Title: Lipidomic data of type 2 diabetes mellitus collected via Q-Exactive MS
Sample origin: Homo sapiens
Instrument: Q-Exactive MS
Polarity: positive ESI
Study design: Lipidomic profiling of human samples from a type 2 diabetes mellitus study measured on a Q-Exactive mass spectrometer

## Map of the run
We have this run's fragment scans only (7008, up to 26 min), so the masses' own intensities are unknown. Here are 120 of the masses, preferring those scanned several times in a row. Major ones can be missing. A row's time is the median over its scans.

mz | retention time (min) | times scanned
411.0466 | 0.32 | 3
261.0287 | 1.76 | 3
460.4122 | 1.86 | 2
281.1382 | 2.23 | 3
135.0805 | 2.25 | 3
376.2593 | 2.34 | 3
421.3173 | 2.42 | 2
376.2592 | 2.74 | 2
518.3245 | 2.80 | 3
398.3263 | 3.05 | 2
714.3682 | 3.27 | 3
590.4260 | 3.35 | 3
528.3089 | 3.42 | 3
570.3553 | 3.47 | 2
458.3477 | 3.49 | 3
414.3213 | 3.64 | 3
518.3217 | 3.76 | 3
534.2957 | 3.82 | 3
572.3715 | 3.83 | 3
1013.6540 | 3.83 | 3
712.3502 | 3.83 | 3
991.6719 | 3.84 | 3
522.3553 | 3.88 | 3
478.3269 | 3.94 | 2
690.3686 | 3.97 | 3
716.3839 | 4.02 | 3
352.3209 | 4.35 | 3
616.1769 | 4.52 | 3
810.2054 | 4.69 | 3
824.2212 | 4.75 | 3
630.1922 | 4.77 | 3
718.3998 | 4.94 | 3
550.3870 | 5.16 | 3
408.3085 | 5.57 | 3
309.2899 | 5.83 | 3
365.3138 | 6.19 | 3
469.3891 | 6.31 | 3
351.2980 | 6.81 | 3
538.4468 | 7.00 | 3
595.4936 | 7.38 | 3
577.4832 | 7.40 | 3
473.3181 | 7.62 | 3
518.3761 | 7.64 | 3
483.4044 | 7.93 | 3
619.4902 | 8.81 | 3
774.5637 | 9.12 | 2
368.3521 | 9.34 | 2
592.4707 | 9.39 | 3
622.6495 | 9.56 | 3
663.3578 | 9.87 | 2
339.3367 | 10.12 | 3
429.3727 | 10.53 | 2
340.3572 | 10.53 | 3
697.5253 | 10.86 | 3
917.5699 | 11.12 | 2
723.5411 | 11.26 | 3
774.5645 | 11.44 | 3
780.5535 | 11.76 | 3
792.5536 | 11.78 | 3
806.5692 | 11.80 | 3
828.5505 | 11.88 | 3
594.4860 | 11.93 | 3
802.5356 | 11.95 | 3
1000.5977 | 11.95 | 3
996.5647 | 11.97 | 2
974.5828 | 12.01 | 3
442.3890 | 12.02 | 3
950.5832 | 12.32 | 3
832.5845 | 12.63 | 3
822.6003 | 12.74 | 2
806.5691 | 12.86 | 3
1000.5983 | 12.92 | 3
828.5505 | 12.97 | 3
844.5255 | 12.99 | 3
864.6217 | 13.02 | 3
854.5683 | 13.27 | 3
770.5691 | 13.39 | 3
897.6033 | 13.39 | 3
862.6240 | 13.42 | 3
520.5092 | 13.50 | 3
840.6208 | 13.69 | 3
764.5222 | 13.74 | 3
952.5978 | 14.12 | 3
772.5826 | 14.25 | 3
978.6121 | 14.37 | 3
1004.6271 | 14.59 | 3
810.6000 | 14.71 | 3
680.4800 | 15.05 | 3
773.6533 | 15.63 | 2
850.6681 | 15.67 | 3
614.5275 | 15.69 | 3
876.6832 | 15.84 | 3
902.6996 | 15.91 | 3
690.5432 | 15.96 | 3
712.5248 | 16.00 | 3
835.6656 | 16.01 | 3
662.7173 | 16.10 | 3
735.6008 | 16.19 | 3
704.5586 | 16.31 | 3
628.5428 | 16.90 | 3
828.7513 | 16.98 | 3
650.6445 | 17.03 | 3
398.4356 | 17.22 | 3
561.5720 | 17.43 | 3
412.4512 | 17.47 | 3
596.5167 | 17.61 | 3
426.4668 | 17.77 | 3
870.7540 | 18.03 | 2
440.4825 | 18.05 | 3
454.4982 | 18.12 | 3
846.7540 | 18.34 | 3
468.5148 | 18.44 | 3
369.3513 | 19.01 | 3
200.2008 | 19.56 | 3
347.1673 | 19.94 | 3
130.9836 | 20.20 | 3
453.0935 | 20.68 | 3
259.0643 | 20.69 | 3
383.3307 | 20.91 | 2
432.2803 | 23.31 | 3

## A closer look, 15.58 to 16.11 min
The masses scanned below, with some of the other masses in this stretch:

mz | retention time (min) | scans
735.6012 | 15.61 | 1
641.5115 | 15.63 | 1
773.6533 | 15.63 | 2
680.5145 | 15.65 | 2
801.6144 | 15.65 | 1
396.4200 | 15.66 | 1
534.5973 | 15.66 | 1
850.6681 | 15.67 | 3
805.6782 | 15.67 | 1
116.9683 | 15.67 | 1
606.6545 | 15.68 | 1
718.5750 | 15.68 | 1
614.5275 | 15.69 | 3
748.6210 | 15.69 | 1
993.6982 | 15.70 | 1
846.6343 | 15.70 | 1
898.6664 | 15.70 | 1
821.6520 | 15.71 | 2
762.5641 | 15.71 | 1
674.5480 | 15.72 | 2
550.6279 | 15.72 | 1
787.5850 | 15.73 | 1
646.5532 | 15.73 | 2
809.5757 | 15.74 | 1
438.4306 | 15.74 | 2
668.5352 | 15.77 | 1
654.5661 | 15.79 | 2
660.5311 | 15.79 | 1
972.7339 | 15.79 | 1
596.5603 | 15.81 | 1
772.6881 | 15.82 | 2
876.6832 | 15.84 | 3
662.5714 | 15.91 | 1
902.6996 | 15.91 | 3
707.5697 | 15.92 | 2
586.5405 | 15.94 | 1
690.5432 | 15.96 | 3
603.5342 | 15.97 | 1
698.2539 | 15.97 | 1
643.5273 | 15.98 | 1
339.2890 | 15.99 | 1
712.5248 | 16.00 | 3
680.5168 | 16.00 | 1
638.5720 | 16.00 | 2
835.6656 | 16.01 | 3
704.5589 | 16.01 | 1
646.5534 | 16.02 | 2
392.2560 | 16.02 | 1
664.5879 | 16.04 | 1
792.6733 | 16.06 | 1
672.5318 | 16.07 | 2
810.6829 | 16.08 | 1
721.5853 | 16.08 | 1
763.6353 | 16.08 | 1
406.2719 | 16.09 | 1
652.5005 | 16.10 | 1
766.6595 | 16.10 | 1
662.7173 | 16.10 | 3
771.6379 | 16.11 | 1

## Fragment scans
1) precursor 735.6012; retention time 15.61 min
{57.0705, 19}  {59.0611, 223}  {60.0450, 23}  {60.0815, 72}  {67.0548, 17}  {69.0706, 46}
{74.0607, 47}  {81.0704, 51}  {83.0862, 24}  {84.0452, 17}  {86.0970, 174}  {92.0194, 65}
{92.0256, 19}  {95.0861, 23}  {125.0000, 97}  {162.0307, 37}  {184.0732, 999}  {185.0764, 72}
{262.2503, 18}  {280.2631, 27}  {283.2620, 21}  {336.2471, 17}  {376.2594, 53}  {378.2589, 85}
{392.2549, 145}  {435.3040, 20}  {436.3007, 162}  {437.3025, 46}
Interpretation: A weak lead: PC O-32:1, C40H80NO7P, [M+NH4]+. (p = 0.65).
Annotated peaks: 184.0732: C5H15NO4P+ | 125.0000: C2H6O4P+ | 86.0970: C5H12N+ | 81.0704: C6H9+ | 74.0607: C3H8NO+ | 69.0706: C5H9+ | 60.0815: C3H10N+ | 59.0611: C2H7N2+

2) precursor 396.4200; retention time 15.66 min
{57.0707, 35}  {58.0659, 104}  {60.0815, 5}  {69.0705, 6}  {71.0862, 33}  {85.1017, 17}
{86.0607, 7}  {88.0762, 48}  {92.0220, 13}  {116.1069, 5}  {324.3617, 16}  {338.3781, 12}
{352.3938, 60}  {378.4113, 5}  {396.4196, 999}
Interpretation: C26H54NO+; most likely C26H53NO as [M+H]+. No structure assigned. (p = 0.71).
Annotated peaks: 396.4196: C26H54NO+ precursor | 378.4113: C26H52N+ | 352.3938: C24H50N+ | 338.3781: C23H48N+ | 116.1069: C6H14NO+ | 88.0762: C4H10NO+ | 86.0607: C4H8NO+ | 85.1017: C6H13+ | 71.0862: C5H11+ | 69.0705: C5H9+ | 60.0815: C3H10N+ | 58.0659: C3H8N+ | 57.0707: C4H9+

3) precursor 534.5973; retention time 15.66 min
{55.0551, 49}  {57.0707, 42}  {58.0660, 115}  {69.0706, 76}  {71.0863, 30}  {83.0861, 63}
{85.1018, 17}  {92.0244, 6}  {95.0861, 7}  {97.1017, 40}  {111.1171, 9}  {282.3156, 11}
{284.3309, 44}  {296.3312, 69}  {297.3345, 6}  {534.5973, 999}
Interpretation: Low-mass fragments fit 111.1171 C8H15+, 97.1017 C7H13+, 95.0861 C7H11+, 92.0244 C4H2N3+, 85.1018 C6H13+, 83.0861 C6H11+, 71.0863 C5H11+, 69.0706 C5H9+. No formula scored well. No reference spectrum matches.

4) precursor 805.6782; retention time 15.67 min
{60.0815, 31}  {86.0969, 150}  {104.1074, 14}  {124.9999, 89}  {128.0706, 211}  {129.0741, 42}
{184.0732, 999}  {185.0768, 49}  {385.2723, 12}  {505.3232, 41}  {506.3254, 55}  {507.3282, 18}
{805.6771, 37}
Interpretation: Tentative composition C45H94N2O7P+. (p = 0.74).
Annotated peaks: 805.6771: C45H94N2O7P+ precursor | 184.0732: C5H15NO4P+ | 128.0706: C6H10NO2+ | 124.9999: C2H6O4P+ | 86.0969: C5H12N+

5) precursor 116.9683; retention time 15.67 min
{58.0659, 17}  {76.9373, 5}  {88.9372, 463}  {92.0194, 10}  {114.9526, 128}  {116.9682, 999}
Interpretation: Reads as inorganic or metal-containing ion. (p = 0.80)

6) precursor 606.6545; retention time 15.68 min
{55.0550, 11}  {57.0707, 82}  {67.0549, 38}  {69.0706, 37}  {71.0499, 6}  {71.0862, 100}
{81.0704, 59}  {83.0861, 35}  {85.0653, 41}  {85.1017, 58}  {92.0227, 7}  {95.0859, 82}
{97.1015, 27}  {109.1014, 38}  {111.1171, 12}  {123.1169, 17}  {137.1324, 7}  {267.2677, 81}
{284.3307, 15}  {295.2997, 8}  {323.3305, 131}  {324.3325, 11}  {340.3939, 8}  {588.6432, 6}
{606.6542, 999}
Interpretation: Low-mass fragments fit 137.1324 C10H17+, 123.1169 C9H15+, 111.1171 C8H15+, 109.1014 C8H13+, 97.1015 C7H13+, 95.0859 C7H11+, 85.1017 C6H13+, 85.0653 C5H9O+, 83.0861 C6H11+, 81.0704 C6H9+, 71.0862 C5H11+, 69.0706 C5H9+, 67.0549 C5H7+. No formula scored well. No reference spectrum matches.

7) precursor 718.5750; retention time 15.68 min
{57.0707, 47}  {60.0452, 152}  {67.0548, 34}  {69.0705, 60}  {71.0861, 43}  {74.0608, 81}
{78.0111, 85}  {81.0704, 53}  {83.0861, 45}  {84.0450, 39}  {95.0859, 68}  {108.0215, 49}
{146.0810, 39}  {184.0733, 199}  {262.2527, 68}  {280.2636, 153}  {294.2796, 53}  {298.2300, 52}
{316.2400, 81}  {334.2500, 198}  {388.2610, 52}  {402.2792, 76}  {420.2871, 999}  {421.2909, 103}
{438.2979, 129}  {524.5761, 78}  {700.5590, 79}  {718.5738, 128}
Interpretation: Comes out with scan 1, and the two masses fit one molecule, C40H80NO7P, as [M+NH4]+ there and [M+H]+ here. Going by this scan only: Low-mass fragments fit 95.0859 C7H11+, 81.0704 C6H9+, 74.0608 C3H8NO+, 69.0705 C5H9+. No formula scored well. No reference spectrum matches.

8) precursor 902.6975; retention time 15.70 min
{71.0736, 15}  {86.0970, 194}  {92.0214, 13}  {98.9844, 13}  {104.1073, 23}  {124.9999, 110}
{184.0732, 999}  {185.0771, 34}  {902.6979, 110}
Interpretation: C54H97NO7P+; most likely C54H96NO7P as [M+H]+. No structure assigned. (p = 0.85).
Annotated peaks: 902.6979: C54H97NO7P+ precursor | 184.0732: C5H15NO4P+ | 124.9999: C2H6O4P+ | 86.0970: C5H12N+

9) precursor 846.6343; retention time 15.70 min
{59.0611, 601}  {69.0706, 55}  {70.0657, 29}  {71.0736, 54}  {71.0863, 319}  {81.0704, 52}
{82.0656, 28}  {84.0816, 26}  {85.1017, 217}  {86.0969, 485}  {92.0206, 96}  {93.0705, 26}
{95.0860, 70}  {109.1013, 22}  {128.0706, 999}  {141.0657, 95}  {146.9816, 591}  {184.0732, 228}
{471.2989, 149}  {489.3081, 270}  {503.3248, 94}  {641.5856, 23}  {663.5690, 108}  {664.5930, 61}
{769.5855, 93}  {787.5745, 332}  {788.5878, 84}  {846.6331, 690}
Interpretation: Tentative composition C48H90NNaO7P+. (p = 0.58).
Annotated peaks: 846.6331: C48H90NNaO7P+ precursor | 146.9816: C2H5NaO4P+ | 128.0706: C6H10NO2+ | 95.0860: C7H11+ | 86.0969: C5H12N+ | 85.1017: C6H13+ | 81.0704: C6H9+ | 71.0863: C5H11+ | 69.0706: C5H9+

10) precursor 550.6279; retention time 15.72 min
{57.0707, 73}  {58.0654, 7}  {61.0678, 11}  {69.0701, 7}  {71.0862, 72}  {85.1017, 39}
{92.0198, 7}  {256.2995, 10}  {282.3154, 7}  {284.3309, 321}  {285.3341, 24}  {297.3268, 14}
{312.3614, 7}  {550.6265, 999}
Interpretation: Low-mass fragments fit 85.1017 C6H13+, 71.0862 C5H11+. No formula scored well. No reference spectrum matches.

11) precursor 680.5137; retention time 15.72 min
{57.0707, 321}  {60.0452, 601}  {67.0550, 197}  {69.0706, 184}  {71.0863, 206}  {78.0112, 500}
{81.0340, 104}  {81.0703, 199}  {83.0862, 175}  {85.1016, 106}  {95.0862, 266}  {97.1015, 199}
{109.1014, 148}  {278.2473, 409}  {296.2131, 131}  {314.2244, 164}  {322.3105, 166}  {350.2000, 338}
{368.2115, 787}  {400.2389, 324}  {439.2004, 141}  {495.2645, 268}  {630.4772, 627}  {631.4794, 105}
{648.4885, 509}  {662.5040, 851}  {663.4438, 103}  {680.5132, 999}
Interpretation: Mass differences fit H2O to 662.5040, CH4O to 648.4885. Low-mass fragments fit 109.1014 C8H13+, 97.1015 C7H13+, 95.0862 C7H11+, 85.1016 C6H13+, 83.0862 C6H11+, 81.0703 C6H9+, 81.0340 C5H5O+, 71.0863 C5H11+, 67.0550 C5H7+. No formula scored well. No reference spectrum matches.

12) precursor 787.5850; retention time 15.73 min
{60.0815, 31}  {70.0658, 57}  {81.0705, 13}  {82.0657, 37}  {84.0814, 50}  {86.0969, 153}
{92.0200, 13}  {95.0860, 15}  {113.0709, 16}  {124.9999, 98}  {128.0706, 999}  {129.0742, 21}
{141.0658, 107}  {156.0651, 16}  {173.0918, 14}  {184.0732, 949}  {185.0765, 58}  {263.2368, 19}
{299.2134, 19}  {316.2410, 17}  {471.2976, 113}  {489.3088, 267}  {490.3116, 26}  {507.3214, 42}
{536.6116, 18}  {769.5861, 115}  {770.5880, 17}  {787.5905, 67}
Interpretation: Low-mass fragments fit 128.0706 C6H10NO2+, 86.0969 C5H12N+, 70.0658 C4H8N+. No formula scored well. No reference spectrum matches.

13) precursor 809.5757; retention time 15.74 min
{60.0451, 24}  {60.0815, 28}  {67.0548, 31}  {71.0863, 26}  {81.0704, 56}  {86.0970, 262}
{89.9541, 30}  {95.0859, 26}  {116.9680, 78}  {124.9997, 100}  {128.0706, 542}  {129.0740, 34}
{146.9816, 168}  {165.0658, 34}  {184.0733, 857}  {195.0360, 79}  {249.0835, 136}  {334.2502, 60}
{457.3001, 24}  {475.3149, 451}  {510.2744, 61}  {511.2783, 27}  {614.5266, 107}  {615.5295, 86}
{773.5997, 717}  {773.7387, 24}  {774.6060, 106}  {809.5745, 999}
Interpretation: Low-mass fragments fit 128.0706 C6H10NO2+, 86.0970 C5H12N+, 81.0704 C6H9+. No formula scored well. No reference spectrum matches.

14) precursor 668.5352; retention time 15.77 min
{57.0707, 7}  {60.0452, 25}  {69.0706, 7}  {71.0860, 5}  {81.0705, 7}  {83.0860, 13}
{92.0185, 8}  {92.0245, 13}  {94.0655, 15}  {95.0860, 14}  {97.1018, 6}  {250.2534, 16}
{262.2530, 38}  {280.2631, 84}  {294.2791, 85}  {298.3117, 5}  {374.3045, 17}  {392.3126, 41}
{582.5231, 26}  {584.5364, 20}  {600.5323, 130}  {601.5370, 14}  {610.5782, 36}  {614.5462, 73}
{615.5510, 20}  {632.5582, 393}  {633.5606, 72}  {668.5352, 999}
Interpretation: Reads as inorganic or metal-containing ion. This scan alone may not settle the call. (p = 0.77)

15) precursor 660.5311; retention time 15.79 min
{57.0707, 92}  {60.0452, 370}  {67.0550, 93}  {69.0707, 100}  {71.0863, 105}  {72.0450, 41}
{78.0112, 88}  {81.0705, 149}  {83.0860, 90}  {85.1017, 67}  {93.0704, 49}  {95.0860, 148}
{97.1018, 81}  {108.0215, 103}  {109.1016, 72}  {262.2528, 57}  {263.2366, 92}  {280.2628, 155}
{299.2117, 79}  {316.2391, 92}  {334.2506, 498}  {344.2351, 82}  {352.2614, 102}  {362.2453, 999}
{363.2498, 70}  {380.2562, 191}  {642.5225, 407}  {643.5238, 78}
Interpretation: Mass differences fit H2O to 642.5225. Ranked ion formulas (unconfirmed): C39H70N3O5+, score 0.76. If right, neutral C39H69N3O5, [M+H]+. Assuming C39H70N3O5+: peaks explained: 642.5225 C39H68N3O4+, 380.2562 C20H34N3O4+, 362.2453 C20H32N3O3+, 352.2614 C19H34N3O3+, 344.2351 C20H30N3O2+, 334.2506 C19H32N3O2+, 316.2391 C19H30N3O+, 262.2528 C18H32N+, 109.1016 C8H13+, 97.1018 C7H13+, 95.0860 C7H11+, 93.0704 C7H9+, 85.1017 C6H13+, 83.0860 C6H11+, 81.0705 C6H9+, 72.0450 C3H6NO+, 71.0863 C5H11+, 69.0707 C5H9+, 67.0550 C5H7+, 60.0452 C2H6NO+, 57.0707 C4H9+. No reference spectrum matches.

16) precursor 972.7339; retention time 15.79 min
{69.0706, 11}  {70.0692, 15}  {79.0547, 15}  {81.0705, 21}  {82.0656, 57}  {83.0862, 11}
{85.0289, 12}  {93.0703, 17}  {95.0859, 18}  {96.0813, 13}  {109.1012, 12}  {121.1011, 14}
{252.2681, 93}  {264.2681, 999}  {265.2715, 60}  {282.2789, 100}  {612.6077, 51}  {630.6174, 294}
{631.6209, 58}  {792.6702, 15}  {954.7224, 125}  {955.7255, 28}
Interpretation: Composition C54H102NO13+; not identified further.

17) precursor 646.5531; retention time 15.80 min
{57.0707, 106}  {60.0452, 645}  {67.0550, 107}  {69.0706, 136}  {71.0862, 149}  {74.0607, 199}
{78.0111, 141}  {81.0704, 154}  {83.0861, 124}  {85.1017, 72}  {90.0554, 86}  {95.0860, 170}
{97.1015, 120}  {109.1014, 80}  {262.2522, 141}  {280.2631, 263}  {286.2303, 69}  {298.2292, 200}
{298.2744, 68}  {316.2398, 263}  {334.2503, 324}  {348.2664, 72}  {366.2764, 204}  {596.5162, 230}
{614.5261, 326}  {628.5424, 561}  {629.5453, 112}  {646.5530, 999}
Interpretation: Low-mass fragments fit 109.1014 C8H13+, 97.1015 C7H13+, 95.0860 C7H11+, 90.0554 C3H8NO2+, 85.1017 C6H13+, 83.0861 C6H11+, 81.0704 C6H9+, 74.0607 C3H8NO+, 71.0862 C5H11+, 69.0706 C5H9+, 67.0550 C5H7+. No formula scored well. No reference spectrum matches.

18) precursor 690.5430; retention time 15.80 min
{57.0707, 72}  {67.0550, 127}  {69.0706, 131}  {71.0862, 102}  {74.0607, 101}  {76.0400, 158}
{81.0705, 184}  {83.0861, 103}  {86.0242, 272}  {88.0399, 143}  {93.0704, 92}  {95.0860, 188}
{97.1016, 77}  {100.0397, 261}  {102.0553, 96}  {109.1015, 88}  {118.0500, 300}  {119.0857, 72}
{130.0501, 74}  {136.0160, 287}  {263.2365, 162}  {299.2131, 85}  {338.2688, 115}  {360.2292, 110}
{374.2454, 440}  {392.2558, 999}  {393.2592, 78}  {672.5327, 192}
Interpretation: Low-mass fragments fit 130.0501 C5H8NO3+, 119.0857 C9H11+, 118.0500 C4H8NO3+, 109.1015 C8H13+, 102.0553 C4H8NO2+, 100.0397 C4H6NO2+, 97.1016 C7H13+, 95.0860 C7H11+, 93.0704 C7H9+, 88.0399 C3H6NO2+, 86.0242 C3H4NO2+, 83.0861 C6H11+, 81.0705 C6H9+, 76.0400 C2H6NO2+, 74.0607 C3H8NO+, 71.0862 C5H11+, 69.0706 C5H9+, 67.0550 C5H7+. No formula scored well. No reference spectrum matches.

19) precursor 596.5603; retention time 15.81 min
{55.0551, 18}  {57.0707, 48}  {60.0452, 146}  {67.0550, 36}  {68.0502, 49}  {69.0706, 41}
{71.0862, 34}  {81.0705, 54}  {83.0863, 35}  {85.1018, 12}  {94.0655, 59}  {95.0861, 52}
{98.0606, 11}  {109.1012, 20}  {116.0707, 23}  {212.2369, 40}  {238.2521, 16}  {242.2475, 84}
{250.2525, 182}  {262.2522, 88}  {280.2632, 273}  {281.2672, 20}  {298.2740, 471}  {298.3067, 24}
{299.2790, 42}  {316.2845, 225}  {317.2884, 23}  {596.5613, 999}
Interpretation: Tentative composition C37H74NO4+. (p = 0.76).
Annotated peaks: 596.5613: C37H74NO4+ precursor | 298.2740: C18H36NO2+ | 116.0707: C5H10NO2+ | 109.1012: C8H13+ | 95.0861: C7H11+ | 94.0655: C6H8N+ | 83.0863: C6H11+ | 81.0705: C6H9+ | 71.0862: C5H11+ | 69.0706: C5H9+ | 68.0502: C4H6N+ | 67.0550: C5H7+ | 60.0452: C2H6NO+ | 57.0707: C4H9+

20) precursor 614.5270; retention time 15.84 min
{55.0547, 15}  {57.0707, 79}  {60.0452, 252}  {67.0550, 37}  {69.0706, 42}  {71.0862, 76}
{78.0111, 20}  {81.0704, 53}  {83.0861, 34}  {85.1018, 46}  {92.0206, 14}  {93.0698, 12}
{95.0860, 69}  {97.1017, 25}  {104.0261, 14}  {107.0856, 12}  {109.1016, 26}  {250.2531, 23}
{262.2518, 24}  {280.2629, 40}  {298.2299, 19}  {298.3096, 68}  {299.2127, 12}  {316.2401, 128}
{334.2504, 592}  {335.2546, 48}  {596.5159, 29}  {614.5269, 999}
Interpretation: Low-mass fragments fit 95.0860 C7H11+, 85.1018 C6H13+, 83.0861 C6H11+, 81.0704 C6H9+, 71.0862 C5H11+, 69.0706 C5H9+, 67.0550 C5H7+. No formula scored well. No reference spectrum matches.

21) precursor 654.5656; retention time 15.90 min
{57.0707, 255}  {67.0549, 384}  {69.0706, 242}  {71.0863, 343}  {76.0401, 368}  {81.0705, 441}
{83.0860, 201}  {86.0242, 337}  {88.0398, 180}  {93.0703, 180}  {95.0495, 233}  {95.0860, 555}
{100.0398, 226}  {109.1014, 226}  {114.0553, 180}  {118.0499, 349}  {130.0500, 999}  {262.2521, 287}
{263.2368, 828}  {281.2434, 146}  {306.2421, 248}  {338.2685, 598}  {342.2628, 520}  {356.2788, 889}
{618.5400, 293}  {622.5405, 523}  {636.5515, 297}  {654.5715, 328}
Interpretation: Tentative composition C39H76NO6+. (p = 0.74).
Annotated peaks: 654.5715: C39H76NO6+ precursor | 622.5405: C38H72NO5+ | 263.2368: C18H31O+ | 130.0500: C5H8NO3+ | 118.0499: C4H8NO3+ | 114.0553: C5H8NO2+ | 109.1014: C8H13+ | 100.0398: C4H6NO2+ | 95.0860: C7H11+ | 95.0495: C6H7O+ | 93.0703: C7H9+ | 88.0398: C3H6NO2+ | 86.0242: C3H4NO2+ | 83.0860: C6H11+ | 81.0705: C6H9+ | 76.0401: C2H6NO2+ | 71.0863: C5H11+ | 69.0706: C5H9+ | 67.0549: C5H7+ | 57.0707: C4H9+

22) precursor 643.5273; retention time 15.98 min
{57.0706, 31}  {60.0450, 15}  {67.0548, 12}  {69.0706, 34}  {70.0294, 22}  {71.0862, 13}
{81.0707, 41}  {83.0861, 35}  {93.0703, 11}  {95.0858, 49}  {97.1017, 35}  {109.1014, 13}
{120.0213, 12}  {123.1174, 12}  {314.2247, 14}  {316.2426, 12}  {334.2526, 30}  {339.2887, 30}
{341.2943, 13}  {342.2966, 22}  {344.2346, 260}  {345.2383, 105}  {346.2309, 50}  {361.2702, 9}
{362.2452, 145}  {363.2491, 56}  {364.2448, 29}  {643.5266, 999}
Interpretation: Tentative composition C39H72NaO5+.

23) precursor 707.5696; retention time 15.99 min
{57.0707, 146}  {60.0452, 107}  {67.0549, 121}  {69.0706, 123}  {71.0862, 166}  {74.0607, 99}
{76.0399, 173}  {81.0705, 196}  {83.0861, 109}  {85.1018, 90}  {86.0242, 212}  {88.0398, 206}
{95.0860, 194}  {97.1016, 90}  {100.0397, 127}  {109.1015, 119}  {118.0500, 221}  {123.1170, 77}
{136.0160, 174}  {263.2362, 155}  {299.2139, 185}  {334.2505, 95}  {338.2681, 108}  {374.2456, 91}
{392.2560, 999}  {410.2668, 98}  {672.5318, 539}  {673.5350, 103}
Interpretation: Low-mass fragments fit 123.1170 C9H15+, 118.0500 C4H8NO3+, 109.1015 C8H13+, 100.0397 C4H6NO2+, 97.1016 C7H13+, 95.0860 C7H11+, 88.0398 C3H6NO2+, 86.0242 C3H4NO2+, 85.1018 C6H13+, 83.0861 C6H11+, 81.0705 C6H9+, 76.0399 C2H6NO2+, 74.0607 C3H8NO+, 71.0862 C5H11+, 67.0549 C5H7+. Ranked ion formulas (unconfirmed): C40H75N4O6+, score 0.09. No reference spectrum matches.

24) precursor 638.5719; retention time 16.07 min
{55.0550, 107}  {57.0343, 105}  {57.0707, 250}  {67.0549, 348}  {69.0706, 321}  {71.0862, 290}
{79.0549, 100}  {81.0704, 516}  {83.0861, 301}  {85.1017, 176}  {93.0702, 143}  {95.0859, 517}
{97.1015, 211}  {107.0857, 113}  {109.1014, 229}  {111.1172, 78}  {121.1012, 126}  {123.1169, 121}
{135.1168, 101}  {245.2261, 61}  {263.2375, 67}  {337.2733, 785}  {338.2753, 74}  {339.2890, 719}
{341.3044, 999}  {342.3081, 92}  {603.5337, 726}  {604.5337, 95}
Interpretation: diacylglycerol; DG 36:2; C39H72O5; [M+NH4]+.
Annotated peaks: 604.5337: C38H70NO4+ | 263.2375: C18H31O+ | 135.1168: C10H15+ | 123.1169: C9H15+ | 121.1012: C9H13+ | 111.1172: C8H15+ | 109.1014: C8H13+ | 107.0857: C8H11+ | 97.1015: C7H13+ | 95.0859: C7H11+ | 93.0702: C7H9+ | 85.1017: C6H13+ | 83.0861: C6H11+ | 81.0704: C6H9+ | 79.0549: C6H7+ | 71.0862: C5H11+ | 69.0706: C5H9+ | 67.0549: C5H7+ | 57.0707: C4H9+ | 57.0343: C3H5O+ | 55.0550: C4H7+

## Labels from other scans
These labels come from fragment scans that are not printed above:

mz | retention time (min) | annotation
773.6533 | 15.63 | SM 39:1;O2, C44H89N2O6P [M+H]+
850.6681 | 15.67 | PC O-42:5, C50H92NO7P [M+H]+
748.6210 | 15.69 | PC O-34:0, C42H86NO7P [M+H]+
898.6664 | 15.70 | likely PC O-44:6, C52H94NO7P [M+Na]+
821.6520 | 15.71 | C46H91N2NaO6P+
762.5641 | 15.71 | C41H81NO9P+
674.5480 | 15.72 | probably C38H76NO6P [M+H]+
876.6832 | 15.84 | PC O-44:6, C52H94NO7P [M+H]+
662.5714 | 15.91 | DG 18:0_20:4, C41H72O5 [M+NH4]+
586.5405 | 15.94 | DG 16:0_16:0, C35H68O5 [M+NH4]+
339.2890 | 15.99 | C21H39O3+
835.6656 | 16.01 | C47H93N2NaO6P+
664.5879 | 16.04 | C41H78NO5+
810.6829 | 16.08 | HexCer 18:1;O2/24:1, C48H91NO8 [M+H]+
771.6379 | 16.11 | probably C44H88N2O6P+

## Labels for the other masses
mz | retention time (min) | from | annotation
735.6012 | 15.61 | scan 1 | tentatively PC O-32:1, C40H80NO7P [M+NH4]+
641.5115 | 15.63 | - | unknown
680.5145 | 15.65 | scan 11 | unknown
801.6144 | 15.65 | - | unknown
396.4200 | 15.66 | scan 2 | probably C26H53NO [M+H]+
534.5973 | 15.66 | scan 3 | unknown
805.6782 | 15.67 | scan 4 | tentatively C45H94N2O7P+
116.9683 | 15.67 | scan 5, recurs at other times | probably an inorganic or metal-containing ion (perhaps background, or a peak's tail)
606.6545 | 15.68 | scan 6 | unknown
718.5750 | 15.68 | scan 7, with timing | probably [M+H]+ of the molecule that gives 735.6012 (tentatively PC O-32:1)
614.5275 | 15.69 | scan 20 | unknown
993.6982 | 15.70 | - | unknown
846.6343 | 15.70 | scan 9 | tentatively C48H90NNaO7P+
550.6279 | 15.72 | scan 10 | unknown
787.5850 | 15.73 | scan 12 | unknown
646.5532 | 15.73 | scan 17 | unknown
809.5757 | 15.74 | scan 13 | unknown
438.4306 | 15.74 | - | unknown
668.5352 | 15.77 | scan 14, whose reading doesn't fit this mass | unknown
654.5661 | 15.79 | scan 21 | tentatively C39H76NO6+
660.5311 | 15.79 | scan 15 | unknown
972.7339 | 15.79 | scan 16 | probably C54H102NO13+
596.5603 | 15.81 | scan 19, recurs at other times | tentatively C37H74NO4+ (perhaps background, or a peak's tail)
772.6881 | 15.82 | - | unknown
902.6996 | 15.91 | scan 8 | probably C54H96NO7P [M+H]+
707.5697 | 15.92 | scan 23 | unknown
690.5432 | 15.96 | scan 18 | unknown
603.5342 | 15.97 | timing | probably [M+H-H2O]+ of the molecule that gives 638.5720 (DG 36:2)
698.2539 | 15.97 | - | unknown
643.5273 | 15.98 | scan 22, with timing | probably [M+Na]+ of the molecule that gives 638.5720 (DG 36:2)
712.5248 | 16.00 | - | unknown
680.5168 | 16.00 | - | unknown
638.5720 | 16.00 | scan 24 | DG 36:2, C39H72O5 [M+NH4]+
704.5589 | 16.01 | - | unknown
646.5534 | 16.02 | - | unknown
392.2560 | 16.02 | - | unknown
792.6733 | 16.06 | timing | probably [M+H-H2O]+ of the molecule that gives 810.6829 (HexCer 18:1;O2/24:1)
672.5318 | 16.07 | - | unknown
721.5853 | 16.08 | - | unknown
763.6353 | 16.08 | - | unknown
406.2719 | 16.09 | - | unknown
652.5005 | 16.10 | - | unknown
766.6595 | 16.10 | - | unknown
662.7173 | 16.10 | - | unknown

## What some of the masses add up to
- At 15.61 min, 2 masses probably come from one molecule, tentatively PC O-32:1 (C40H80NO7P): 735.6012 [M+NH4]+ and 718.5750 [M+H]+.
- At 16.00 min, 3 masses probably come from one molecule, DG 36:2 (C39H72O5): 638.5720 [M+NH4]+, 643.5273 [M+Na]+ and 603.5342 [M+H-H2O]+.
- At 16.08 min, 2 masses probably come from one molecule, HexCer 18:1;O2/24:1 (C48H91NO8): 810.6829 [M+H]+ and 792.6733 [M+H-H2O]+.